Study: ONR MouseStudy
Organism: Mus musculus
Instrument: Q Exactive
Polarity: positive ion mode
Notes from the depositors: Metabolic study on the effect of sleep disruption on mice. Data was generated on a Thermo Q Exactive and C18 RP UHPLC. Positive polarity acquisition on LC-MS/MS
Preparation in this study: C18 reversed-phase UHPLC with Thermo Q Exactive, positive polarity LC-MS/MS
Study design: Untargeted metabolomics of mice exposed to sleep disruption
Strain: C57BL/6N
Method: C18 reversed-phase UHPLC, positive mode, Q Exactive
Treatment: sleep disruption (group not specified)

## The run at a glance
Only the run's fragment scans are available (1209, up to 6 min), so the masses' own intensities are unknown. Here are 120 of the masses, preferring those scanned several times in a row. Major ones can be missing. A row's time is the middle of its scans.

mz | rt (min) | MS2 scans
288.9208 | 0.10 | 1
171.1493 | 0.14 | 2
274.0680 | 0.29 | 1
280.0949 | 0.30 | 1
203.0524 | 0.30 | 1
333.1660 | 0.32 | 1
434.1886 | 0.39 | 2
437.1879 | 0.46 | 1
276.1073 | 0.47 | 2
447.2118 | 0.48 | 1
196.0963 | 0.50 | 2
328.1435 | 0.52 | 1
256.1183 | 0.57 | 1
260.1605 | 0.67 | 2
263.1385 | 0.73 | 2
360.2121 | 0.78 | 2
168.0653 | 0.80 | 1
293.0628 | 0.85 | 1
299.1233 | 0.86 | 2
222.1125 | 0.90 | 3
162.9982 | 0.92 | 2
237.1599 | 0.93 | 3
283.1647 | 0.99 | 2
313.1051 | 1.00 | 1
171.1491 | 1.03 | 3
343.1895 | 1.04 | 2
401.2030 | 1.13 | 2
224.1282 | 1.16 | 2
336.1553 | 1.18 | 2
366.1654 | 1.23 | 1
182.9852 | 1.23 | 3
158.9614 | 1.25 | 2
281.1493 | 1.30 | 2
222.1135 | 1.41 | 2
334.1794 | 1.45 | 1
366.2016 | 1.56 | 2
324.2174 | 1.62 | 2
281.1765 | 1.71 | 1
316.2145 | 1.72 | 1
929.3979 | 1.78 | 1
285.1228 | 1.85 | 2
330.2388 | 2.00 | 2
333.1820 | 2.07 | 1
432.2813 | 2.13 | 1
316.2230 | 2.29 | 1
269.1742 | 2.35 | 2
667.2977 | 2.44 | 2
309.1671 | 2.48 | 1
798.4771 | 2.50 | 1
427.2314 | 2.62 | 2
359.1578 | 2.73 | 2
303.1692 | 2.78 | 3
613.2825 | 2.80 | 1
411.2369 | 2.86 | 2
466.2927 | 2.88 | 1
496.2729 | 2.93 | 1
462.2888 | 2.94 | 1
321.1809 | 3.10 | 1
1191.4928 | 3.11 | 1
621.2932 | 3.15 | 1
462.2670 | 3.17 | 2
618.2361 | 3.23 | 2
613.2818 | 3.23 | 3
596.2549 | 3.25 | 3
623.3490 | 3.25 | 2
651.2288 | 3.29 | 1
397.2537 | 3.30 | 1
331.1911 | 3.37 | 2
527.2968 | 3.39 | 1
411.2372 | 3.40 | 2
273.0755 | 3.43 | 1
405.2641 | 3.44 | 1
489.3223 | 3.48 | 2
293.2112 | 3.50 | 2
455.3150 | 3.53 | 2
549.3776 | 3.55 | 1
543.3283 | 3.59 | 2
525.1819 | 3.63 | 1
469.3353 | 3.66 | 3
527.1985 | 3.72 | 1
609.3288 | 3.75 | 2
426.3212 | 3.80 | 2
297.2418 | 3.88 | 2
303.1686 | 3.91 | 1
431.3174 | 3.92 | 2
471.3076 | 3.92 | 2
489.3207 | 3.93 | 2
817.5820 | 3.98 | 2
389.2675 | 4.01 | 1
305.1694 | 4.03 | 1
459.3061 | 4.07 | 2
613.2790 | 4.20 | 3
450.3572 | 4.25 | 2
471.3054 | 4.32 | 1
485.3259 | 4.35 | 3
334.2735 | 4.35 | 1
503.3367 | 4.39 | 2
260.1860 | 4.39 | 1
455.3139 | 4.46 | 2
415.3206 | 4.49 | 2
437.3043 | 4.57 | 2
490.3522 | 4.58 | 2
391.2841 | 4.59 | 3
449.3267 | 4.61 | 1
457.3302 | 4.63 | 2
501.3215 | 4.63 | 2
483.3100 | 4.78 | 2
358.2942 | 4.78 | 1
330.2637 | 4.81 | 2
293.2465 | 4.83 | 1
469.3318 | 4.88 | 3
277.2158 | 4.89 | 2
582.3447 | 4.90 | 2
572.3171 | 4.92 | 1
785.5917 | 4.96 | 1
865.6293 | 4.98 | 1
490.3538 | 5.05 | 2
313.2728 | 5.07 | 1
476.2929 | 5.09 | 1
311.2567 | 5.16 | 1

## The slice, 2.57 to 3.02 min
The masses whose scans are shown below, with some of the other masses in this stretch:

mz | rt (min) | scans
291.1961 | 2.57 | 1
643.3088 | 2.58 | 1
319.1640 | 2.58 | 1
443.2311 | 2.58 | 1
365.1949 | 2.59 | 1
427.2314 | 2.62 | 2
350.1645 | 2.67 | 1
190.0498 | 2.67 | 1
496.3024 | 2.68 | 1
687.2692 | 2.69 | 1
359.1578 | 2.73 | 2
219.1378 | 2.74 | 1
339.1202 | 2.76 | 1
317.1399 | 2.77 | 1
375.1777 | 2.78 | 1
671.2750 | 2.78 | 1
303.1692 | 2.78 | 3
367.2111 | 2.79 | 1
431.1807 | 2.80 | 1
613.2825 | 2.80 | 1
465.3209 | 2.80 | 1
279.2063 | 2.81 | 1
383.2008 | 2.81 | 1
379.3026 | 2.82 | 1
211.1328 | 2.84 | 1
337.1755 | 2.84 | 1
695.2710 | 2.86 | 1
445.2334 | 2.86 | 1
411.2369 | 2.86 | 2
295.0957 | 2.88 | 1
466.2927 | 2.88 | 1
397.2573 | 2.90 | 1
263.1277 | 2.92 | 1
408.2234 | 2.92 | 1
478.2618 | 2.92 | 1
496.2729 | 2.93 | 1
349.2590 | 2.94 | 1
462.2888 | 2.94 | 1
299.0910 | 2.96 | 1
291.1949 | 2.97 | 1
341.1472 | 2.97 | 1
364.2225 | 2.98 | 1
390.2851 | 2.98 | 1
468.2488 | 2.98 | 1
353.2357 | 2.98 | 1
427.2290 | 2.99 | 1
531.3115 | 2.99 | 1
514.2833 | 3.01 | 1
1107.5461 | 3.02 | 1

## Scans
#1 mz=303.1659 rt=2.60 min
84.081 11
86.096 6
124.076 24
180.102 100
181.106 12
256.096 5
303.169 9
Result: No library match. Candidate ion formulas, none certain: C12H23N4O5+, score 0.53. Top candidate: [M+H]+ of C12H22N4O5. Assuming C12H23N4O5+: assigned product ions: 180.102 C10H14NO2+, 124.076 C7H10NO+, 86.096 C5H12N+, 84.081 C5H10N+.

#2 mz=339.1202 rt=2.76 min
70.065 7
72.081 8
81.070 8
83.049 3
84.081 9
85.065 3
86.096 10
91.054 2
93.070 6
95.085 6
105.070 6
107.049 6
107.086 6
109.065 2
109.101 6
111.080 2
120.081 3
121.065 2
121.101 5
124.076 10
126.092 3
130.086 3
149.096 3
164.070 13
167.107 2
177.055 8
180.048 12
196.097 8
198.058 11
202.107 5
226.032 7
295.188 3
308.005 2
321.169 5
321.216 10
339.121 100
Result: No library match. No formula scored well. Low-mass fragments fit 126.092 C7H12NO+, 120.081 C8H10N+, 109.101 C8H13+, 107.086 C8H11+, 105.070 C8H9+, 95.085 C7H11+, 93.070 C7H9+, 91.054 C7H7+, 86.096 C5H12N+, 84.081 C5H10N+, 81.070 C6H9+, 72.081 C4H10N+, 70.065 C4H8N+. Commonly read as 120.081 (phenylalanine immonium), 91.054 (benzyl or tropylium), 86.096 (leucine or isoleucine immonium), though other structures fit.

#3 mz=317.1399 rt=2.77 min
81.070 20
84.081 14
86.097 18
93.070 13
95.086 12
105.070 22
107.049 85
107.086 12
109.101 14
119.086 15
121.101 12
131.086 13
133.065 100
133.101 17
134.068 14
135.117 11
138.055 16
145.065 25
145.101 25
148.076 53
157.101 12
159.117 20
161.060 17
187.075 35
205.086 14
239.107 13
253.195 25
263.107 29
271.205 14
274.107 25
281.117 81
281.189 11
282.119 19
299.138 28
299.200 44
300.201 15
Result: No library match. No formula scored well. Low-mass fragments fit 159.117 C12H15+, 157.101 C12H13+, 145.101 C11H13+, 135.117 C10H15+, 131.086 C10H11+, 119.086 C9H11+, 109.101 C8H13+, 107.086 C8H11+, 105.070 C8H9+, 95.086 C7H11+, 93.070 C7H9+, 86.097 C5H12N+, 84.081 C5H10N+, 81.070 C6H9+. Commonly read as 86.097 (leucine or isoleucine immonium), though other structures fit.

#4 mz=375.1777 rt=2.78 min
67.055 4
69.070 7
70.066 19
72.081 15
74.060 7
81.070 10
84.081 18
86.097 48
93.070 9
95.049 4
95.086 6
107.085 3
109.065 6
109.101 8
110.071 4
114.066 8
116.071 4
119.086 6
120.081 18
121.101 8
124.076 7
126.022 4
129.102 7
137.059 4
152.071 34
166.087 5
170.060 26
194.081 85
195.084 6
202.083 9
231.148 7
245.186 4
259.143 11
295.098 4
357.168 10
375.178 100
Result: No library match. No formula scored well. Losses from the precursor: H2O to 357.168. Low-mass fragments fit 120.081 C8H10N+, 119.086 C9H11+, 109.101 C8H13+, 95.086 C7H11+, 93.070 C7H9+, 86.097 C5H12N+, 84.081 C5H10N+, 81.070 C6H9+, 74.060 C3H8NO+, 72.081 C4H10N+, 70.066 C4H8N+, 69.070 C5H9+. Commonly read as 120.081 (phenylalanine immonium), 86.097 (leucine or isoleucine immonium), 84.081 (lysine or pipecolate immonium), though other structures fit.

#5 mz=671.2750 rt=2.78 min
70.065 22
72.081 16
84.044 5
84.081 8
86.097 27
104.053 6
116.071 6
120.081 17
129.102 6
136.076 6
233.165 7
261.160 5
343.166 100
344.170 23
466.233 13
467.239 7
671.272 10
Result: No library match. No formula scored well. Low-mass fragments fit 120.081 C8H10N+, 116.071 C5H10NO2+, 86.097 C5H12N+, 84.081 C5H10N+, 72.081 C4H10N+, 70.065 C4H8N+. Commonly read as 120.081 (phenylalanine immonium), 86.097 (leucine or isoleucine immonium), 70.065 (proline immonium), though other structures fit.

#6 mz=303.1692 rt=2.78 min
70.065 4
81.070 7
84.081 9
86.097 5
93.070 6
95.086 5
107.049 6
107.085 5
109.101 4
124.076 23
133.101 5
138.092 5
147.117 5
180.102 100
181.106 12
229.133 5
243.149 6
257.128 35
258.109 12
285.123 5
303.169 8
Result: Composition C17H23N2O3+; not identified further. A better scan would help confirm this.
Peaks:
  303.169 C17H23N2O3+ (precursor)
  257.128 C15H17N2O2+ loss of C2H6O
  243.149 C15H19N2O+ loss of C2H4O2
  229.133 C14H17N2O+ loss of C3H6O2
  180.102 C10H14NO2+
  147.117 C11H15+
  138.092 C8H12NO+
  124.076 C7H10NO+
  109.101 C8H13+
  107.085 C8H11+
  107.049 C7H7O+
  95.086 C7H11+
  93.070 C7H9+
  86.097 C5H12N+
  84.081 C5H10N+
  81.070 C6H9+
  70.065 C4H8N+

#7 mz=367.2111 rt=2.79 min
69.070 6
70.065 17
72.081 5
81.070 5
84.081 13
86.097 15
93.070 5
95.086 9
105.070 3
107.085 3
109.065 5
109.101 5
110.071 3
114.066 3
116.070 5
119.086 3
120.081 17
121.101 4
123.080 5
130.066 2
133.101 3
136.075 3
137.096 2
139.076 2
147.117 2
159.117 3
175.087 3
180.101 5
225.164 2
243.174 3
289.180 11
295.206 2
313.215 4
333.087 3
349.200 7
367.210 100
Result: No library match. Candidate ion formulas, none certain: C21H27N4O2+, score 0.30. Losses from the precursor: H2O to 349.200. Low-mass fragments fit 159.117 C12H15+, 147.117 C11H15+, 130.066 C9H8N+, 120.081 C8H10N+, 119.086 C9H11+, 116.070 C5H10NO2+, 109.101 C8H13+, 107.085 C8H11+, 105.070 C8H9+, 95.086 C7H11+, 93.070 C7H9+, 86.097 C5H12N+, 84.081 C5H10N+, 81.070 C6H9+, 72.081 C4H10N+, 70.065 C4H8N+, 69.070 C5H9+. Commonly read as 120.081 (phenylalanine immonium), 86.097 (leucine or isoleucine immonium), 84.081 (lysine or pipecolate immonium), though other structures fit.

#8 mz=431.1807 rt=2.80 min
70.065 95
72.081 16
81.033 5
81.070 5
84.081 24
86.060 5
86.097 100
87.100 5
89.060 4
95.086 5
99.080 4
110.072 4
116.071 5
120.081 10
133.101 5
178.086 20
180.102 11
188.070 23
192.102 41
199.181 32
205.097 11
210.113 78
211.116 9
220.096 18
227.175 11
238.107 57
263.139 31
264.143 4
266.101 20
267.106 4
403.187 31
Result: Ion formula probably C22H27N2O7+.
Peaks:
  403.187 C21H27N2O6+ loss of CO
  266.101 C13H16NO5+
  263.139 C14H19N2O3+
  238.107 C12H16NO4+
  220.096 C12H14NO3+
  210.113 C11H16NO3+
  205.097 C11H13N2O2+
  192.102 C11H14NO2+
  188.070 C11H10NO2+
  180.102 C10H14NO2+
  178.086 C10H12NO2+
  120.081 C8H10N+
  116.071 C5H10NO2+
  99.080 C6H11O+
  95.086 C7H11+
  89.060 C4H9O2+
  86.097 C5H12N+
  86.060 C4H8NO+
  84.081 C5H10N+
  81.070 C6H9+
  81.033 C5H5O+
  72.081 C4H10N+
  70.065 C4H8N+

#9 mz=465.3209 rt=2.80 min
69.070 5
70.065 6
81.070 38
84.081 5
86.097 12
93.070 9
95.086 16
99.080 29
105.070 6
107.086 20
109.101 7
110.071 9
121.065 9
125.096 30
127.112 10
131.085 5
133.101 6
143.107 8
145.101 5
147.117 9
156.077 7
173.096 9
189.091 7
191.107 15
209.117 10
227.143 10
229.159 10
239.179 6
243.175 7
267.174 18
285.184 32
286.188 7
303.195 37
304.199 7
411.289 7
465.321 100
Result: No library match. No formula scored well. Losses from the precursor: 3 H2O to 411.289. Low-mass fragments fit 147.117 C11H15+, 145.101 C11H13+, 131.085 C10H11+, 109.101 C8H13+, 107.086 C8H11+, 105.070 C8H9+, 95.086 C7H11+, 93.070 C7H9+, 86.097 C5H12N+, 84.081 C5H10N+, 81.070 C6H9+, 70.065 C4H8N+, 69.070 C5H9+. Commonly read as 86.097 (leucine or isoleucine immonium), 70.065 (proline immonium), though other structures fit.

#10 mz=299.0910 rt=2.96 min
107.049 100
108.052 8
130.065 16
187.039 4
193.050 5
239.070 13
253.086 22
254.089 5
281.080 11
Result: Ion C17H15O5+, likely [M+H]+ of C17H14O5; structure open.
Ranked candidates for C17H14O5 [M+H]+:
  O=C1C=C(c2ccc(O)cc2O)C(Cc2ccc(O)cc2)O1, p=50%
  Eutypoid D, O=C1OCC(Cc2ccc(O)cc2)=C1c1cc(O)cc(O)c1, p=4%
  O=C(O)C=C1c2ccc(O)cc2OC1Cc1ccc(O)cc1, p=4%
  something else, p=42%
Peaks:
  281.080 C17H13O4+ loss of H2O
  253.086 C16H13O3+ loss of CH2O2
  239.070 C15H11O3+ loss of C2H4O2
  193.050 C10H9O4+
  187.039 C11H7O3+
  107.049 C7H7O+

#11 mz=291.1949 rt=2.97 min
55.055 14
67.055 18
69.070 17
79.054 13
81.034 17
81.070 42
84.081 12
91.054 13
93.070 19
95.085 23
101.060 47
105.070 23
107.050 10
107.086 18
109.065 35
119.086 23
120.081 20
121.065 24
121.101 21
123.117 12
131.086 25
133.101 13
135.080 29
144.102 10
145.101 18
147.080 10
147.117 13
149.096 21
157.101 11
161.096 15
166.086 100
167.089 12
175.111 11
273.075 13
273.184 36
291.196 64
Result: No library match. No formula scored well. Losses from the precursor: H2O to 273.184. Low-mass fragments fit 157.101 C12H13+, 147.117 C11H15+, 145.101 C11H13+, 131.086 C10H11+, 123.117 C9H15+, 119.086 C9H11+, 107.086 C8H11+, 107.050 C7H7O+, 105.070 C8H9+, 95.085 C7H11+, 93.070 C7H9+, 91.054 C7H7+, 84.081 C5H10N+, 81.070 C6H9+, 79.054 C6H7+, 69.070 C5H9+, 67.055 C5H7+, 55.055 C4H7+.

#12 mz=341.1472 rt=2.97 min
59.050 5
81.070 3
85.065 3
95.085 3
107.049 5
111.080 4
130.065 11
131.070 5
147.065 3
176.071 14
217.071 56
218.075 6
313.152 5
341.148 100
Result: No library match. Candidate ion formulas, none certain: C14H21N4O6+, score 0.12; C17H22N2NaO4+, score 0.10. Low-mass fragments fit 130.065 C9H8N+, 59.050 C3H7O+. Commonly read as 130.065 (indole methylene), though other structures fit.

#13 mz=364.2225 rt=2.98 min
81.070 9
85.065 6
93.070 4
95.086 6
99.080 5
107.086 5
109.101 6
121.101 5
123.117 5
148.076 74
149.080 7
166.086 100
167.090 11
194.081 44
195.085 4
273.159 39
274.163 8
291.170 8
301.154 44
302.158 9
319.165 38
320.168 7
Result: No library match. Candidate ion formulas, none certain: C19H30N3O4+, score 0.32. Losses from the precursor: C2H7N to 319.165, C3H9NO2 to 273.159. Low-mass fragments fit 109.101 C8H13+, 107.086 C8H11+, 95.086 C7H11+, 81.070 C6H9+.

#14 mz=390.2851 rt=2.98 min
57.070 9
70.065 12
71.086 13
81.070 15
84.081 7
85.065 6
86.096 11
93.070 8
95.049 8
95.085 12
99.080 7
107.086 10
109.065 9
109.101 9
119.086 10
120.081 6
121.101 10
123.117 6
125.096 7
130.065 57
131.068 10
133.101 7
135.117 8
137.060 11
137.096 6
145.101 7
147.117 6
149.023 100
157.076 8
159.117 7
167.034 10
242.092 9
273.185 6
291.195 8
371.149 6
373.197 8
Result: Ion formula probably C20H40NO6+. A better scan would help confirm this.
Peaks:
  291.195 C18H27O3+
  273.185 C18H25O2+
  167.034 C8H7O4+
  159.117 C12H15+
  149.023 C8H5O3+
  147.117 C11H15+
  145.101 C11H13+
  137.096 C9H13O+
  137.060 C8H9O2+
  135.117 C10H15+
  125.096 C8H13O+
  123.117 C9H15+
  119.086 C9H11+
  109.101 C8H13+
  109.065 C7H9O+
  107.086 C8H11+
  99.080 C6H11O+
  95.085 C7H11+
  95.049 C6H7O+
  93.070 C7H9+
  85.065 C5H9O+
  81.070 C6H9+
  71.086 C5H11+
  57.070 C4H9+

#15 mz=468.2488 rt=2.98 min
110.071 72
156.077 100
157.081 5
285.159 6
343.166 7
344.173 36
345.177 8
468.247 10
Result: Ion formula probably C26H34N3O5+. This spectrum alone may not be enough to confirm it.
Peaks:
  468.247 C26H34N3O5+ (precursor)
  344.173 C19H24N2O4+•
  343.166 C19H23N2O4+
  285.159 C17H21N2O2+
  156.077 C6H10N3O2+
  110.071 C5H8N3+

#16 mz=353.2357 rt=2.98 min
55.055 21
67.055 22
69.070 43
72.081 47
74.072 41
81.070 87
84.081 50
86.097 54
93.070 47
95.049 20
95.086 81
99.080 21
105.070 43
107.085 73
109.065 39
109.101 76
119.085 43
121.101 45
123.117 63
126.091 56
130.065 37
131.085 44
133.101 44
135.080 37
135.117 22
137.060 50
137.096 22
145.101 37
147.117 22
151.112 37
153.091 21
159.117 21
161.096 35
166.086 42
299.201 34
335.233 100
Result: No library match. No formula scored well. Low-mass fragments fit 159.117 C12H15+, 147.117 C11H15+, 145.101 C11H13+, 135.117 C10H15+, 131.085 C10H11+, 130.065 C9H8N+, 123.117 C9H15+, 119.085 C9H11+, 109.101 C8H13+, 107.085 C8H11+, 105.070 C8H9+, 95.086 C7H11+, 93.070 C7H9+, 86.097 C5H12N+, 84.081 C5H10N+, 81.070 C6H9+, 74.072 C2H8N3+, 72.081 C4H10N+, 69.070 C5H9+, 67.055 C5H7+, 55.055 C4H7+. Commonly read as 130.065 (indole methylene), 86.097 (leucine or isoleucine immonium), 84.081 (lysine or pipecolate immonium), though other structures fit.

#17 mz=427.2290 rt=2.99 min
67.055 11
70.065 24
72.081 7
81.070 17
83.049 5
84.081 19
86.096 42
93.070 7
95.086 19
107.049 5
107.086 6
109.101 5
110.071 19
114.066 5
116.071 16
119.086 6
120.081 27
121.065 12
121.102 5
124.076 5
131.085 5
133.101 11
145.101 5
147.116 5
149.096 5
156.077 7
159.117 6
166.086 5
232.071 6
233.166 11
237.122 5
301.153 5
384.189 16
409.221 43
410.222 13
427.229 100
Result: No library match. No formula scored well. Losses from the precursor: H2O to 409.221. Low-mass fragments fit 159.117 C12H15+, 147.116 C11H15+, 145.101 C11H13+, 131.085 C10H11+, 120.081 C8H10N+, 119.086 C9H11+, 116.071 C5H10NO2+, 109.101 C8H13+, 107.086 C8H11+, 95.086 C7H11+, 93.070 C7H9+, 86.096 C5H12N+, 84.081 C5H10N+, 81.070 C6H9+, 72.081 C4H10N+, 70.065 C4H8N+, 67.055 C5H7+. Commonly read as 120.081 (phenylalanine immonium), 86.096 (leucine or isoleucine immonium), 84.081 (lysine or pipecolate immonium), though other structures fit.

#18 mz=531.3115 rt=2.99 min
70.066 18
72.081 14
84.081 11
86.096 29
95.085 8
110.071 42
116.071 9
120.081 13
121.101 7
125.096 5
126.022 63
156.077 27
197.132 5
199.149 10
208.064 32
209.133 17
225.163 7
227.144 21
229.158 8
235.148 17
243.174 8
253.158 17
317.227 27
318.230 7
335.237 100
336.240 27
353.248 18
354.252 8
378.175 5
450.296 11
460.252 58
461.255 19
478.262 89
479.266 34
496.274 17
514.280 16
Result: [M+NH4]+ of C26H43NO7S; a weak lead is 7-oxo-taurodeoxycholate, CC(CCC(=O)NCCS(=O)(=O)O)C1CCC2C3C(=O)CC4CC(O)CCC4(C)C3CC(O)C12C or something close to it.
Ranked candidates for C26H43NO7S [M+NH4]+:
  7-oxo-taurodeoxycholate, CC(CCC(=O)NCCS(=O)(=O)O)C1CCC2C3C(=O)CC4CC(O)CCC4(C)C3CC(O)C12C, p=39%
  something else, p=61%
Peaks:
  496.274 C26H42NO6S+ loss of H2O + NH3
  478.262 C26H40NO5S+ loss of 2 H2O + NH3
  460.252 C26H38NO4S+
  450.296 C26H42O6+•
  243.174 C17H23O+
  229.158 C16H21O+
  227.144 C16H19O+
  225.163 C17H21+
  208.064 C7H14NO4S+
  199.149 C15H19+
  197.132 C15H17+
  126.022 C2H8NO3S+
  125.096 C8H13O+
  120.081 C8H10N+
  116.071 C5H10NO2+
  95.085 C7H11+
  86.096 C5H12N+
  84.081 C5H10N+
  72.081 C4H10N+
  70.066 C4H8N+

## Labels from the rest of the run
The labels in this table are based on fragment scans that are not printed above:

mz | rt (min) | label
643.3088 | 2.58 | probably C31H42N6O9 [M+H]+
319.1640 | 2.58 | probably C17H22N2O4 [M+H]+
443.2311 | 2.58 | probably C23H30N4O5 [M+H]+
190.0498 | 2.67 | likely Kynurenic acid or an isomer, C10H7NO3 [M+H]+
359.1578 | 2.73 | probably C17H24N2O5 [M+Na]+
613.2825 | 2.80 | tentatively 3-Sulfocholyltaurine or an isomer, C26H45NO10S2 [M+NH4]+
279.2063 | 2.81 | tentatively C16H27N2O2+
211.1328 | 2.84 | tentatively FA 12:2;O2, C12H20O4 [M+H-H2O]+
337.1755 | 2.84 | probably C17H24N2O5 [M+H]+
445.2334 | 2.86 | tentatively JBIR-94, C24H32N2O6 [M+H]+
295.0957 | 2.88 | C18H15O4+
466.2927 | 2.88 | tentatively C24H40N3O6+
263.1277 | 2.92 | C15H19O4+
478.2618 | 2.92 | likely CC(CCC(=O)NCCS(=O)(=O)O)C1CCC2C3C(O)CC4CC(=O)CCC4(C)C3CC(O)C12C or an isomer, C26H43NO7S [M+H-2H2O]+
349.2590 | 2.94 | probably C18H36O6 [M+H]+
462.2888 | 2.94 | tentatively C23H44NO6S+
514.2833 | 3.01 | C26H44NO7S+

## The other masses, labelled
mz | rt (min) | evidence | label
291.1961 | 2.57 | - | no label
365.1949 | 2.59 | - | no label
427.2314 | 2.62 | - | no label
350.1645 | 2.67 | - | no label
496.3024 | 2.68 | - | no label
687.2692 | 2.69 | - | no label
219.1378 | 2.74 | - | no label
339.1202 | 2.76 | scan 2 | no label
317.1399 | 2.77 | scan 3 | no label
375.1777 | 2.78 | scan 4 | no label
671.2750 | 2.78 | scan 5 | no label
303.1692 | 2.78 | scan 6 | probably C17H23N2O3+
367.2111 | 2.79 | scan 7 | no label
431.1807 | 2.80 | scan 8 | tentatively C22H27N2O7+
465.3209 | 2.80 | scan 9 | no label
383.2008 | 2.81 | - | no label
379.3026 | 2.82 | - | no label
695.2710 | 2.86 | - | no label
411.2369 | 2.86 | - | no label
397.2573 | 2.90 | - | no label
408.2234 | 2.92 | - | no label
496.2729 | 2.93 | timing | probably [M+H-H2O]+ of the molecule that gives 478.2618 (C26H43NO7S)
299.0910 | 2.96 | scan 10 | probably C17H14O5 [M+H]+
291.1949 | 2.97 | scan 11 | no label
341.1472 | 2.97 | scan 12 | no label
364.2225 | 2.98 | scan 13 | no label
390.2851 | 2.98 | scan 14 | tentatively C20H40NO6+
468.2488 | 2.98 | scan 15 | tentatively C26H34N3O5+
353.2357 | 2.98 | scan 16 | no label
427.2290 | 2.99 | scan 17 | no label
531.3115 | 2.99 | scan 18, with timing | tentatively 7-oxo-taurodeoxycholate or an isomer, C26H43NO7S [M+NH4]+, though it may just be [M+NH4]+ of the molecule that gives 478.2618 (C26H43NO7S)
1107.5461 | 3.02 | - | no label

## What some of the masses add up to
- At 2.92 min, 2 masses probably come from one molecule, likely CC(CCC(=O)NCCS(=O)(=O)O)C1CCC2C3C(O)CC4CC(=O)CCC4(C)C3CC(O)C12C or an isomer (C26H43NO7S): 478.2618 [M+H-2H2O]+ and 496.2729 [M+H-H2O]+.